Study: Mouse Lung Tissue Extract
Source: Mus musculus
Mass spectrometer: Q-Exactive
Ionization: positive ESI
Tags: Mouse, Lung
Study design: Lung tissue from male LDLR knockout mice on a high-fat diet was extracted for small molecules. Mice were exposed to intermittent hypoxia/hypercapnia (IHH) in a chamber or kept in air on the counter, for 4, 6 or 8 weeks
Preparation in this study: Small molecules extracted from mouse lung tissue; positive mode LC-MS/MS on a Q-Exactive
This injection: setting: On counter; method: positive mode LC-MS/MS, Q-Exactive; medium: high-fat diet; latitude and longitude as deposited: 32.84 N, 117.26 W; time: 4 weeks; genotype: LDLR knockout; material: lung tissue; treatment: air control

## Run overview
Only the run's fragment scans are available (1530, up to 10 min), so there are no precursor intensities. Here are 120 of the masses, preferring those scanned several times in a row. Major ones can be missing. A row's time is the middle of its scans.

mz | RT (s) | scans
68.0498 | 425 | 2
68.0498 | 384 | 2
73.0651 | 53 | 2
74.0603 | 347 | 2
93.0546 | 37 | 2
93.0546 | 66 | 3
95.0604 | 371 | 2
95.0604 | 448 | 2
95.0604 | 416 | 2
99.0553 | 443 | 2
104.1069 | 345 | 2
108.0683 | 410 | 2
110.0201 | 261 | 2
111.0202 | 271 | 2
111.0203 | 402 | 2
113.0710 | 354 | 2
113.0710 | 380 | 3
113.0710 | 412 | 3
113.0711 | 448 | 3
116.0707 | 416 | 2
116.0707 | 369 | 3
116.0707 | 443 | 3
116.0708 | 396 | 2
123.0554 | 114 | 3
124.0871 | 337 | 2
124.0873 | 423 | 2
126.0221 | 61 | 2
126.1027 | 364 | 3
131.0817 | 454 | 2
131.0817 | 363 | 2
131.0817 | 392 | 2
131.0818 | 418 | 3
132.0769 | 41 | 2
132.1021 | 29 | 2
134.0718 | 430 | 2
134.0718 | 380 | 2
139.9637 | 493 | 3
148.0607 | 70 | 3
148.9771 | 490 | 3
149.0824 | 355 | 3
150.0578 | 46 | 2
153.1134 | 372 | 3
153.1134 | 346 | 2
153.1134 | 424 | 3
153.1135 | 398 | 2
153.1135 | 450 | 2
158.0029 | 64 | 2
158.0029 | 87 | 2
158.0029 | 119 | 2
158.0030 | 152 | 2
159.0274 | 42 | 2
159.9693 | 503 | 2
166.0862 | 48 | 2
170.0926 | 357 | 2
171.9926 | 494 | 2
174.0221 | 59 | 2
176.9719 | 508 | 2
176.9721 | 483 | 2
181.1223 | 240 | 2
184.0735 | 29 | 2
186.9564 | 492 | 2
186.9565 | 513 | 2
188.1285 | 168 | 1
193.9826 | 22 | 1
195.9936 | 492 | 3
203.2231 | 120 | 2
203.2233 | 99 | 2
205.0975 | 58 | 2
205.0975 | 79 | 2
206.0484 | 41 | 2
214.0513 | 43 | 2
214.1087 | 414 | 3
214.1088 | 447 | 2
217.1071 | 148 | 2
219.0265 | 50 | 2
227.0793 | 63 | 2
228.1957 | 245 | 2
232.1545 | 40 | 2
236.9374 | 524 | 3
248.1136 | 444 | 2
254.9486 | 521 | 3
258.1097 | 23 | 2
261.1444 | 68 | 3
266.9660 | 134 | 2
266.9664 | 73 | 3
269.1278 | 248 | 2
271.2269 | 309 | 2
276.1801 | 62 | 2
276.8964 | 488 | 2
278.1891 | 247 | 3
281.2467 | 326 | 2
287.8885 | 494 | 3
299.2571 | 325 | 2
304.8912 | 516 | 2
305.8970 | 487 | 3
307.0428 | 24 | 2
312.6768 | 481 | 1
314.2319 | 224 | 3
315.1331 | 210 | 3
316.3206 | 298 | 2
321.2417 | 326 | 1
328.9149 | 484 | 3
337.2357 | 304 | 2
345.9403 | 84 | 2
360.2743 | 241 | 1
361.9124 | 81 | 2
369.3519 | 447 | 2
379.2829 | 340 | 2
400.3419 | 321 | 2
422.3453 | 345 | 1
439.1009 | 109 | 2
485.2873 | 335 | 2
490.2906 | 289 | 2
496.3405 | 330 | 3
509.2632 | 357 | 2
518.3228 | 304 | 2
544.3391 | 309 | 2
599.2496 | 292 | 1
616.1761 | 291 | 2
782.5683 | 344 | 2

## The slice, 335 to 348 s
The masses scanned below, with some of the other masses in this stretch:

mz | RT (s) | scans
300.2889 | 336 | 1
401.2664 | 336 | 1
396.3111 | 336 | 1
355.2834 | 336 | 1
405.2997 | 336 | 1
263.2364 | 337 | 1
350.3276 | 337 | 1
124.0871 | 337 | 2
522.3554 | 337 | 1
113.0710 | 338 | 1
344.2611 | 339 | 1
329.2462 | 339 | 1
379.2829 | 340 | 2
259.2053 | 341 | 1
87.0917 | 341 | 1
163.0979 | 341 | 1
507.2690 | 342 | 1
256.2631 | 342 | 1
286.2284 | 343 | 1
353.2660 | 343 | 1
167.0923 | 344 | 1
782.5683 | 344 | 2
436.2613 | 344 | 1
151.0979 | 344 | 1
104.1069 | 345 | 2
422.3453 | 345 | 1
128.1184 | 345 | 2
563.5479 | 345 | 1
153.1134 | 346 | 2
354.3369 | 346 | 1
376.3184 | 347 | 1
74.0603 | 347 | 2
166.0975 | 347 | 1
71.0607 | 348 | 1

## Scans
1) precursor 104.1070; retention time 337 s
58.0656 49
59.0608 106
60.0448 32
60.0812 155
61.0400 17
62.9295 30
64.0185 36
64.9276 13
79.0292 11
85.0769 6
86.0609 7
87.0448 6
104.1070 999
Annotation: The ion is C5H14NO+. Class: Organonitrogen compounds. Possibly formed in the source.
Fragment ions: 58.0656 C3H8N+ loss of C2H6O | 60.0448 C2H6NO+ loss of C3H8 | 60.0812 C3H10N+ loss of C2H4O | 104.1070 C5H14NO+ (precursor)

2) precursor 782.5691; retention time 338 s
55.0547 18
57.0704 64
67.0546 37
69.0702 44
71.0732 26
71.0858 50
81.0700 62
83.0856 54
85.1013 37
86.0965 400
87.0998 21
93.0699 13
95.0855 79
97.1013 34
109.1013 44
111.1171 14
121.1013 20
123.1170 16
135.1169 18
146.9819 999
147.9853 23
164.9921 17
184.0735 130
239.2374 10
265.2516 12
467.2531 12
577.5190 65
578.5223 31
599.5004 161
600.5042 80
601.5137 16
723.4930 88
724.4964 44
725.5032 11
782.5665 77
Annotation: [M+Na]+ of PC 34:1, C42H82NO8P.
Fragment ions: 57.0704 C4H9+ | 69.0702 C5H9+ | 71.0858 C5H11+ | 81.0700 C6H9+ | 83.0856 C6H11+ | 86.0965 C5H12N+ | 95.0855 C7H11+ | 109.1013 C8H13+ | 146.9819 C2H5NaO4P+ | 723.4930 C39H73NaO8P+ loss of C3H9N | 782.5665 C42H82NNaO8P+ (precursor)

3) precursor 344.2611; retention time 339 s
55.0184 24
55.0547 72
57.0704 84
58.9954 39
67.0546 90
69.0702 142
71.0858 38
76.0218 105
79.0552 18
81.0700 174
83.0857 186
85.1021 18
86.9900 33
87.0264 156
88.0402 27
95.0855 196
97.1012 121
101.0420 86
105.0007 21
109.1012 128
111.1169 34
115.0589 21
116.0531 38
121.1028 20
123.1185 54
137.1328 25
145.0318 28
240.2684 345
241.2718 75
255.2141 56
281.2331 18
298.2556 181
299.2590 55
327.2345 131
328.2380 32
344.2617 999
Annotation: Ion C19H38NO2S+, likely [M+H]+ of C19H37NO2S; structure open. Class: Carboxylic acids and derivatives.
Ranked candidates for C19H37NO2S [M+H]+: CCCCCCCCCCCCCCCC1NC(C(=O)O)CS1 (in silico), p=0.21 | not listed, p=0.79
Fragment ions: 55.0184 C3H3O+ | 55.0547 C4H7+ | 57.0704 C4H9+ | 58.9954 C2H3S+ | 67.0546 C5H7+ | 69.0702 C5H9+ | 71.0858 C5H11+ | 76.0218 C2H6NS+ | 79.0552 C6H7+ | 81.0700 C6H9+ | 83.0857 C6H11+ | 85.1021 C6H13+ | 86.9900 C3H3OS+ | 87.0264 C4H7S+ | 88.0402 C3H6NO2+ | 95.0855 C7H11+ | 97.1012 C7H13+ | 101.0420 C5H9S+ | 105.0007 C3H5O2S+ | 109.1012 C8H13+ | 111.1169 C8H15+ | 116.0531 C5H10NS+ | 137.1328 C10H17+ | 145.0318 C6H9O2S+ | 240.2684 C16H34N+ | 255.2141 C16H31S+ loss of C3H7NO2 | 298.2556 C18H36NS+ loss of CH2O2 | 327.2345 C19H35O2S+ loss of NH3 | 344.2617 C19H38NO2S+ (precursor)

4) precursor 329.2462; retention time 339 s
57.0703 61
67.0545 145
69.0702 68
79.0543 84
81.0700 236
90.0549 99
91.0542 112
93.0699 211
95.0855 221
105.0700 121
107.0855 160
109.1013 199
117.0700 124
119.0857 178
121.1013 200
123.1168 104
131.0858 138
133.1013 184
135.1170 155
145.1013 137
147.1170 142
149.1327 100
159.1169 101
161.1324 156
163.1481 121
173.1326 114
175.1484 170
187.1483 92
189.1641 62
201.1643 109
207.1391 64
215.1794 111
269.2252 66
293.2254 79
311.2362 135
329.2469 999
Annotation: The ion is C22H33O2+. Class: Fatty Acyls.
Fragment ions: 57.0703 C4H9+ | 67.0545 C5H7+ | 69.0702 C5H9+ | 79.0543 C6H7+ | 81.0700 C6H9+ | 91.0542 C7H7+ | 93.0699 C7H9+ | 95.0855 C7H11+ | 105.0700 C8H9+ | 107.0855 C8H11+ | 109.1013 C8H13+ | 117.0700 C9H9+ | 119.0857 C9H11+ | 121.1013 C9H13+ | 123.1168 C9H15+ | 131.0858 C10H11+ | 133.1013 C10H13+ | 135.1170 C10H15+ | 145.1013 C11H13+ | 147.1170 C11H15+ | 149.1327 C11H17+ | 159.1169 C12H15+ | 161.1324 C12H17+ | 163.1481 C12H19+ | 173.1326 C13H17+ | 175.1484 C13H19+ | 187.1483 C14H19+ | 189.1641 C14H21+ | 201.1643 C15H21+ | 207.1391 C13H19O2+ | 215.1794 C16H23+ | 269.2252 C20H29+ loss of C2H4O2 | 293.2254 C22H29+ loss of 2 H2O | 311.2362 C22H31O+ loss of H2O | 329.2469 C22H33O2+ (precursor)

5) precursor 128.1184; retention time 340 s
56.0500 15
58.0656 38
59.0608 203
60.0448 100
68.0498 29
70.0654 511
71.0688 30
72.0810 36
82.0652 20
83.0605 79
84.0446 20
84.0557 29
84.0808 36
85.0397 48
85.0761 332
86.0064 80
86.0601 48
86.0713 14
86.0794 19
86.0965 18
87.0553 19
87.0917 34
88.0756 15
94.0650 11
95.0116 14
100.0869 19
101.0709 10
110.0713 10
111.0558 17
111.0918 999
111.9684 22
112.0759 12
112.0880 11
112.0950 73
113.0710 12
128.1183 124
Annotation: The ion is C6H14N3+.
Ranked candidates for C6H13N3 [M+H]+: 2-(2-methyl-4,5-dihydroimidazol-1-yl)ethanamine, CC1=NCCN1CCN, p=0.10 | not listed, p=0.90
Fragment ions: 59.0608 C2H7N2+ loss of C4H7N | 70.0654 C4H8N+ loss of C2H6N2 | 83.0605 C4H7N2+ loss of C2H7N | 85.0761 C4H9N2+ loss of C2H5N | 111.0918 C6H11N2+ loss of NH3 | 128.1183 C6H14N3+ (precursor)

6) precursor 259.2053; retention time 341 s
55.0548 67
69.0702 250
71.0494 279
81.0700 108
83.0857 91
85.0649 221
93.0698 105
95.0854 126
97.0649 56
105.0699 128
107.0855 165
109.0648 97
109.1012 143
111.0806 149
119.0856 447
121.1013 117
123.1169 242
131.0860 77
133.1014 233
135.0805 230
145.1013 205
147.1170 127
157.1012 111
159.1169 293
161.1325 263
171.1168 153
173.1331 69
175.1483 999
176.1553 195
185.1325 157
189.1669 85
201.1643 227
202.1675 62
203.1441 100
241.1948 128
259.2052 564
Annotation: The ion is C18H27O+. Class: Prenol lipids.
Fragment ions: 55.0548 C4H7+ | 69.0702 C5H9+ | 71.0494 C4H7O+ | 81.0700 C6H9+ | 83.0857 C6H11+ | 85.0649 C5H9O+ | 93.0698 C7H9+ | 95.0854 C7H11+ | 97.0649 C6H9O+ | 105.0699 C8H9+ | 107.0855 C8H11+ | 109.0648 C7H9O+ | 109.1012 C8H13+ | 111.0806 C7H11O+ | 119.0856 C9H11+ | 121.1013 C9H13+ | 123.1169 C9H15+ | 131.0860 C10H11+ | 133.1014 C10H13+ | 135.0805 C9H11O+ | 145.1013 C11H13+ | 147.1170 C11H15+ | 157.1012 C12H13+ | 159.1169 C12H15+ | 161.1325 C12H17+ loss of C6H10O | 171.1168 C13H15+ loss of C5H12O | 173.1331 C13H17+ loss of C5H10O | 175.1483 C13H19+ loss of C5H8O | 176.1553 C13H20+• | 185.1325 C14H17+ loss of C4H10O | 201.1643 C15H21+ loss of C3H6O | 203.1441 C14H19O+ loss of C4H8 | 241.1948 C18H25+ loss of H2O | 259.2052 C18H27O+ (precursor)

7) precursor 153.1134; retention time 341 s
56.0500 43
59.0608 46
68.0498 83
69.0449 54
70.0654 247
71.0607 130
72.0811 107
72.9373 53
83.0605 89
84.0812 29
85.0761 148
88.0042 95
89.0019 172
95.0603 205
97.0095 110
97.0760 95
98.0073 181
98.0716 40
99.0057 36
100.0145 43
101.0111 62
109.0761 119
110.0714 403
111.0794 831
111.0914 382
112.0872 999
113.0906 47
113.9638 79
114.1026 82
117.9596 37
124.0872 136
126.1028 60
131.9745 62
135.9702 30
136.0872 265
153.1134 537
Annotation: The ion is C7H13N4+.
Fragment ions: 56.0500 C3H6N+ loss of C4H7N3 | 59.0608 C2H7N2+ loss of C5H6N2 | 68.0498 C4H6N+ loss of C3H7N3 | 69.0449 C3H5N2+ loss of C4H8N2 | 70.0654 C4H8N+ loss of C3H5N3 | 71.0607 C3H7N2+ loss of C4H6N2 | 72.0811 C4H10N+ loss of C3H3N3 | 83.0605 C4H7N2+ loss of C3H6N2 | 85.0761 C4H9N2+ loss of C3H4N2 | 95.0603 C5H7N2+ loss of C2H6N2 | 97.0760 C5H9N2+ loss of C2H4N2 | 109.0761 C6H9N2+ loss of CH4N2 | 110.0714 C5H8N3+ loss of C2H5N | 111.0914 C6H11N2+ loss of CH2N2 | 112.0872 C5H10N3+ loss of C2H3N | 114.1026 C5H12N3+ loss of C2HN | 124.0872 C6H10N3+ loss of CH3N | 126.1028 C6H12N3+ loss of HCN | 136.0872 C7H10N3+ loss of NH3 | 153.1134 C7H13N4+ (precursor)

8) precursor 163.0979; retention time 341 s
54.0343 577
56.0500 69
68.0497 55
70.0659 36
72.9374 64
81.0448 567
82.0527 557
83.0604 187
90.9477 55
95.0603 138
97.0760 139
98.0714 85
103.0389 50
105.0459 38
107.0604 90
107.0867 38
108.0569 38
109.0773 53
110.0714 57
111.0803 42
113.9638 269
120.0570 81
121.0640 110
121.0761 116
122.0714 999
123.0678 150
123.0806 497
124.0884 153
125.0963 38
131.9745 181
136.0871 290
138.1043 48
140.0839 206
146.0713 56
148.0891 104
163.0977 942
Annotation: The ion is C8H11N4+.
Fragment ions: 54.0343 C3H4N+ | 56.0500 C3H6N+ | 68.0497 C4H6N+ loss of C4H5N3 | 81.0448 C4H5N2+ loss of C4H6N2 | 83.0604 C4H7N2+ loss of C4H4N2 | 95.0603 C5H7N2+ loss of C3H4N2 | 97.0760 C5H9N2+ loss of C3H2N2 | 98.0714 C4H8N3+ loss of C4H3N | 107.0604 C6H7N2+ loss of C2H4N2 | 110.0714 C5H8N3+ loss of C3H3N | 121.0640 C6H7N3+• | 121.0761 C7H9N2+ loss of CH2N2 | 122.0714 C6H8N3+ loss of C2H3N | 136.0871 C7H10N3+ loss of HCN | 146.0713 C8H8N3+ loss of NH3 | 163.0977 C8H11N4+ (precursor)

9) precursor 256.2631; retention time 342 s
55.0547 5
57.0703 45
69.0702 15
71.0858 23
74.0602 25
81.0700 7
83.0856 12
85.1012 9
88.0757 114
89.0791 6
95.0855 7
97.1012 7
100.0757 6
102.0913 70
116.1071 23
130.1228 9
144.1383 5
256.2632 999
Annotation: Palmitamide, C16H33NO, [M+H]+, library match (level 2). SMILES CCCCCCCCCCCCCCCC(N)=O Branching and double-bond position are not determined by this spectrum. Class: Fatty Acyls.
Fragment ions: 55.0547 C4H7+ | 57.0703 C4H9+ | 69.0702 C5H9+ | 71.0858 C5H11+ | 74.0602 C3H8NO+ | 81.0700 C6H9+ | 83.0856 C6H11+ | 85.1012 C6H13+ | 88.0757 C4H10NO+ | 95.0855 C7H11+ | 97.1012 C7H13+ | 100.0757 C5H10NO+ | 102.0913 C5H12NO+ | 116.1071 C6H14NO+ | 130.1228 C7H16NO+ | 144.1383 C8H18NO+ | 256.2632 C16H34NO+ (precursor)

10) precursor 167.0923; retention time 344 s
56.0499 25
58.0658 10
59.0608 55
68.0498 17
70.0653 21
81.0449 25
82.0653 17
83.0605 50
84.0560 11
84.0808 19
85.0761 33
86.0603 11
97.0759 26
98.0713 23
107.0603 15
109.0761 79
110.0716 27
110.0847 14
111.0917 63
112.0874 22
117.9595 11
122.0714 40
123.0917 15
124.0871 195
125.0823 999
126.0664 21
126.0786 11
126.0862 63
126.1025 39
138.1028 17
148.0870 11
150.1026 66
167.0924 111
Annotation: Ion C7H11N4O+, likely [M+H]+ of C7H10N4O; structure open. Class: Organonitrogen compounds.
Ranked candidates for C7H10N4O [M+H]+: CC(=O)Nc1nc(C)nc(C)n1 (in silico), p=0.06 | CC(=O)Nc1nnc(C)c(C)n1 (in silico), p=0.05 | N-[6-(methylamino)pyrimidin-4-yl]acetamide, CNc1cc(NC(C)=O)ncn1, p=0.04 | not listed, p=0.85
Fragment ions: 59.0608 C2H7N2+ | 83.0605 C4H7N2+ loss of C3H4N2O | 109.0761 C6H9N2+ loss of CH2N2O | 111.0917 C6H11N2+ loss of CN2O | 122.0714 C6H8N3+ loss of CH3NO | 124.0871 C6H10N3+ loss of HNCO | 125.0823 C5H9N4+ loss of C2H2O | 167.0924 C7H11N4O+ (precursor)

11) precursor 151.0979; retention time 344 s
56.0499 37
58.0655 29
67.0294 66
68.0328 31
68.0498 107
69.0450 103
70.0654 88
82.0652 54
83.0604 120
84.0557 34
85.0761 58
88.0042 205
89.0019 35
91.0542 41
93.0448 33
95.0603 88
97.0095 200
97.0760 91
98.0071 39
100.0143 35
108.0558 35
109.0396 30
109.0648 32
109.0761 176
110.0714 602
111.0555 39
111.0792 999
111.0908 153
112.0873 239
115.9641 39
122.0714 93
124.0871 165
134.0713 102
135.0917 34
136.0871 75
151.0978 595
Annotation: The ion is C7H11N4+.
Fragment ions: 67.0294 C3H3N2+ loss of C4H8N2 | 68.0498 C4H6N+ loss of C3H5N3 | 69.0450 C3H5N2+ loss of C4H6N2 | 70.0654 C4H8N+ loss of C3H3N3 | 82.0652 C5H8N+ loss of C2H3N3 | 83.0604 C4H7N2+ loss of C3H4N2 | 85.0761 C4H9N2+ loss of C3H2N2 | 95.0603 C5H7N2+ loss of C2H4N2 | 97.0760 C5H9N2+ loss of C2H2N2 | 109.0761 C6H9N2+ loss of CH2N2 | 110.0714 C5H8N3+ loss of C2H3N | 111.0908 C6H11N2+ loss of CN2 | 112.0873 C5H10N3+ loss of C2HN | 122.0714 C6H8N3+ loss of CH3N | 124.0871 C6H10N3+ loss of HCN | 134.0713 C7H8N3+ loss of NH3 | 151.0978 C7H11N4+ (precursor)

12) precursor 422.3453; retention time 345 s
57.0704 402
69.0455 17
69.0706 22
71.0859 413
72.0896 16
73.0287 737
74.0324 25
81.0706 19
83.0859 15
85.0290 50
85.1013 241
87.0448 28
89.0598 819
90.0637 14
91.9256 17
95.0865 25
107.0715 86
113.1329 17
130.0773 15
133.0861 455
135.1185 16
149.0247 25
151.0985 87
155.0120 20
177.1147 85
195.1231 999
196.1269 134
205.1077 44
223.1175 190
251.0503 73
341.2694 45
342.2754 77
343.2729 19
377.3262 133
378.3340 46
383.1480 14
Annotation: Ion C22H48NO6+, likely [M+NH4]+ of C22H44O6; structure open. Class: Carboxylic acids and derivatives.
Ranked candidates for C22H44O6 [M+NH4]+: CCCCCCCCCCCCCOCCOCCOCCOCCOC=O (in silico), p=0.20 | not listed, p=0.80
Fragment ions: 57.0704 C4H9+ | 71.0859 C5H11+ | 73.0287 C3H5O2+ | 85.0290 C4H5O2+ | 85.1013 C6H13+ | 195.1231 C8H19O5+ | 205.1077 C9H17O5+ | 223.1175 C9H19O6+ | 341.2694 C20H37O4+ | 377.3262 C21H45O5+ loss of CH3NO

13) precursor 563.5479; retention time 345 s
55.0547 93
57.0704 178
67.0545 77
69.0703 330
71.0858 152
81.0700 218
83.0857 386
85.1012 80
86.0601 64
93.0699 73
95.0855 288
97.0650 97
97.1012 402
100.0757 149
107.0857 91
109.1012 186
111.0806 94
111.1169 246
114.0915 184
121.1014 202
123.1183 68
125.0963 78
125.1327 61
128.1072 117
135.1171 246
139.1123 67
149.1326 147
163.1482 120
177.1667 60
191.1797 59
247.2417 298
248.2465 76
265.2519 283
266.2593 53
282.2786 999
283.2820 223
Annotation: The ion is C36H71N2O2+. Class: Fatty Acyls.
Fragment ions: 55.0547 C4H7+ | 57.0704 C4H9+ | 67.0545 C5H7+ | 69.0703 C5H9+ | 71.0858 C5H11+ | 81.0700 C6H9+ | 83.0857 C6H11+ | 85.1012 C6H13+ | 86.0601 C4H8NO+ | 93.0699 C7H9+ | 95.0855 C7H11+ | 97.0650 C6H9O+ | 97.1012 C7H13+ | 100.0757 C5H10NO+ | 107.0857 C8H11+ | 109.1012 C8H13+ | 111.0806 C7H11O+ | 111.1169 C8H15+ | 114.0915 C6H12NO+ | 121.1014 C9H13+ | 125.0963 C8H13O+ | 125.1327 C9H17+ | 128.1072 C7H14NO+ | 135.1171 C10H15+ | 139.1123 C9H15O+ | 149.1326 C11H17+ | 163.1482 C12H19+ | 191.1797 C14H23+ | 247.2417 C18H31+ | 265.2519 C18H33O+ | 282.2786 C18H36NO+

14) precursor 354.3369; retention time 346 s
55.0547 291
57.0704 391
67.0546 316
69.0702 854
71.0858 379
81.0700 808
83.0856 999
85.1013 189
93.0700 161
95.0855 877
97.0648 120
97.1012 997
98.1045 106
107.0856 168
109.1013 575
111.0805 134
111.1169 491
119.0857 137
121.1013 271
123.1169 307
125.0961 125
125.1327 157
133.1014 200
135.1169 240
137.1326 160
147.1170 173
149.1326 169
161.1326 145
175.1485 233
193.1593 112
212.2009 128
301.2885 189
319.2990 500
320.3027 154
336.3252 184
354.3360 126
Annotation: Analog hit: FA 22:1 amide | [M+H]+ | delta +15.9949 | +O. Ion C22H44NO2+, neutral C22H43NO2. Most simply an extra oxygen (hydroxylated or oxidized form), position undetermined. The formula is firmer than the structure.
Fragment ions: 55.0547 C4H7+ | 57.0704 C4H9+ | 67.0546 C5H7+ | 69.0702 C5H9+ | 71.0858 C5H11+ | 81.0700 C6H9+ | 83.0856 C6H11+ | 85.1013 C6H13+ | 93.0700 C7H9+ | 95.0855 C7H11+ | 97.0648 C6H9O+ | 97.1012 C7H13+ | 107.0856 C8H11+ | 109.1013 C8H13+ | 111.0805 C7H11O+ | 111.1169 C8H15+ | 121.1013 C9H13+ | 123.1169 C9H15+ | 125.0961 C8H13O+ | 125.1327 C9H17+ | 135.1169 C10H15+ | 137.1326 C10H17+ | 149.1326 C11H17+ | 193.1593 C13H21O+ | 212.2009 C13H26NO+ | 319.2990 C22H39O+ loss of H2O + NH3 | 354.3360 C22H44NO2+ (precursor)

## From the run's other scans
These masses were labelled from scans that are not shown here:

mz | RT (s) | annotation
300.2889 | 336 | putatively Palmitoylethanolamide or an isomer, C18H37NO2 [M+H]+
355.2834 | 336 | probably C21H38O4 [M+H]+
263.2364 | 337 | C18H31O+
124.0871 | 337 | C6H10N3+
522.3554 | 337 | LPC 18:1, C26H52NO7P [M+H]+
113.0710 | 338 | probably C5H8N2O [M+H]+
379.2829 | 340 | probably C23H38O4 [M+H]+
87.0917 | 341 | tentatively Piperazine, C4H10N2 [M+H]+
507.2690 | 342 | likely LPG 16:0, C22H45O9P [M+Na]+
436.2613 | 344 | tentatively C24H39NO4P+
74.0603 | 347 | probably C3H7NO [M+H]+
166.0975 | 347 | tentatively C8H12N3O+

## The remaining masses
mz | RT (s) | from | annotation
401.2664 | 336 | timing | probably [M+Na]+ of the molecule that gives 379.2829 (C23H38O4)
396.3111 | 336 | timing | probably [M+NH4]+ of the molecule that gives 379.2829 (C23H38O4)
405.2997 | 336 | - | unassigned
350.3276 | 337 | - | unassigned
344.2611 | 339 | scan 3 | probably C19H37NO2S [M+H]+
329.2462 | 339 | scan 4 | C22H33O2+
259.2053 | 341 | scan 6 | C18H27O+
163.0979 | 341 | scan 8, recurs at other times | C8H11N4+ (perhaps background, or a peak's tail)
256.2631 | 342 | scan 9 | putatively Palmitamide or an isomer, C16H33NO [M+H]+, usually a lab contaminant
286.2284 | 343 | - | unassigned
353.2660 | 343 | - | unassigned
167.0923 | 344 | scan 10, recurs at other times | probably C7H10N4O [M+H]+ (perhaps background, or a peak's tail)
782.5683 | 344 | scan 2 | PC 34:1, C42H82NO8P [M+Na]+
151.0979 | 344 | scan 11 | C7H11N4+
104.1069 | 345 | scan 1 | C5H14NO+
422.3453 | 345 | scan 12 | probably C22H44O6 [M+NH4]+
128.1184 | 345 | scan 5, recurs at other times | C6H14N3+ (perhaps background, or a peak's tail)
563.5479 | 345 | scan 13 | C36H71N2O2+
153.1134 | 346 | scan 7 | C7H13N4+
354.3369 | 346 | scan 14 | probably C22H43NO2 [M+H]+
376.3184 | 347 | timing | probably [M+Na]+ of the molecule that gives 354.3369 (C22H43NO2)
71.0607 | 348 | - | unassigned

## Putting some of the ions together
- At 340 s, 3 masses probably come from one molecule, C23H38O4: 379.2829 [M+H]+, 401.2664 [M+Na]+ and 396.3111 [M+NH4]+.
- At 346 s, 2 masses probably come from one molecule, C22H43NO2: 354.3369 [M+H]+ and 376.3184 [M+Na]+.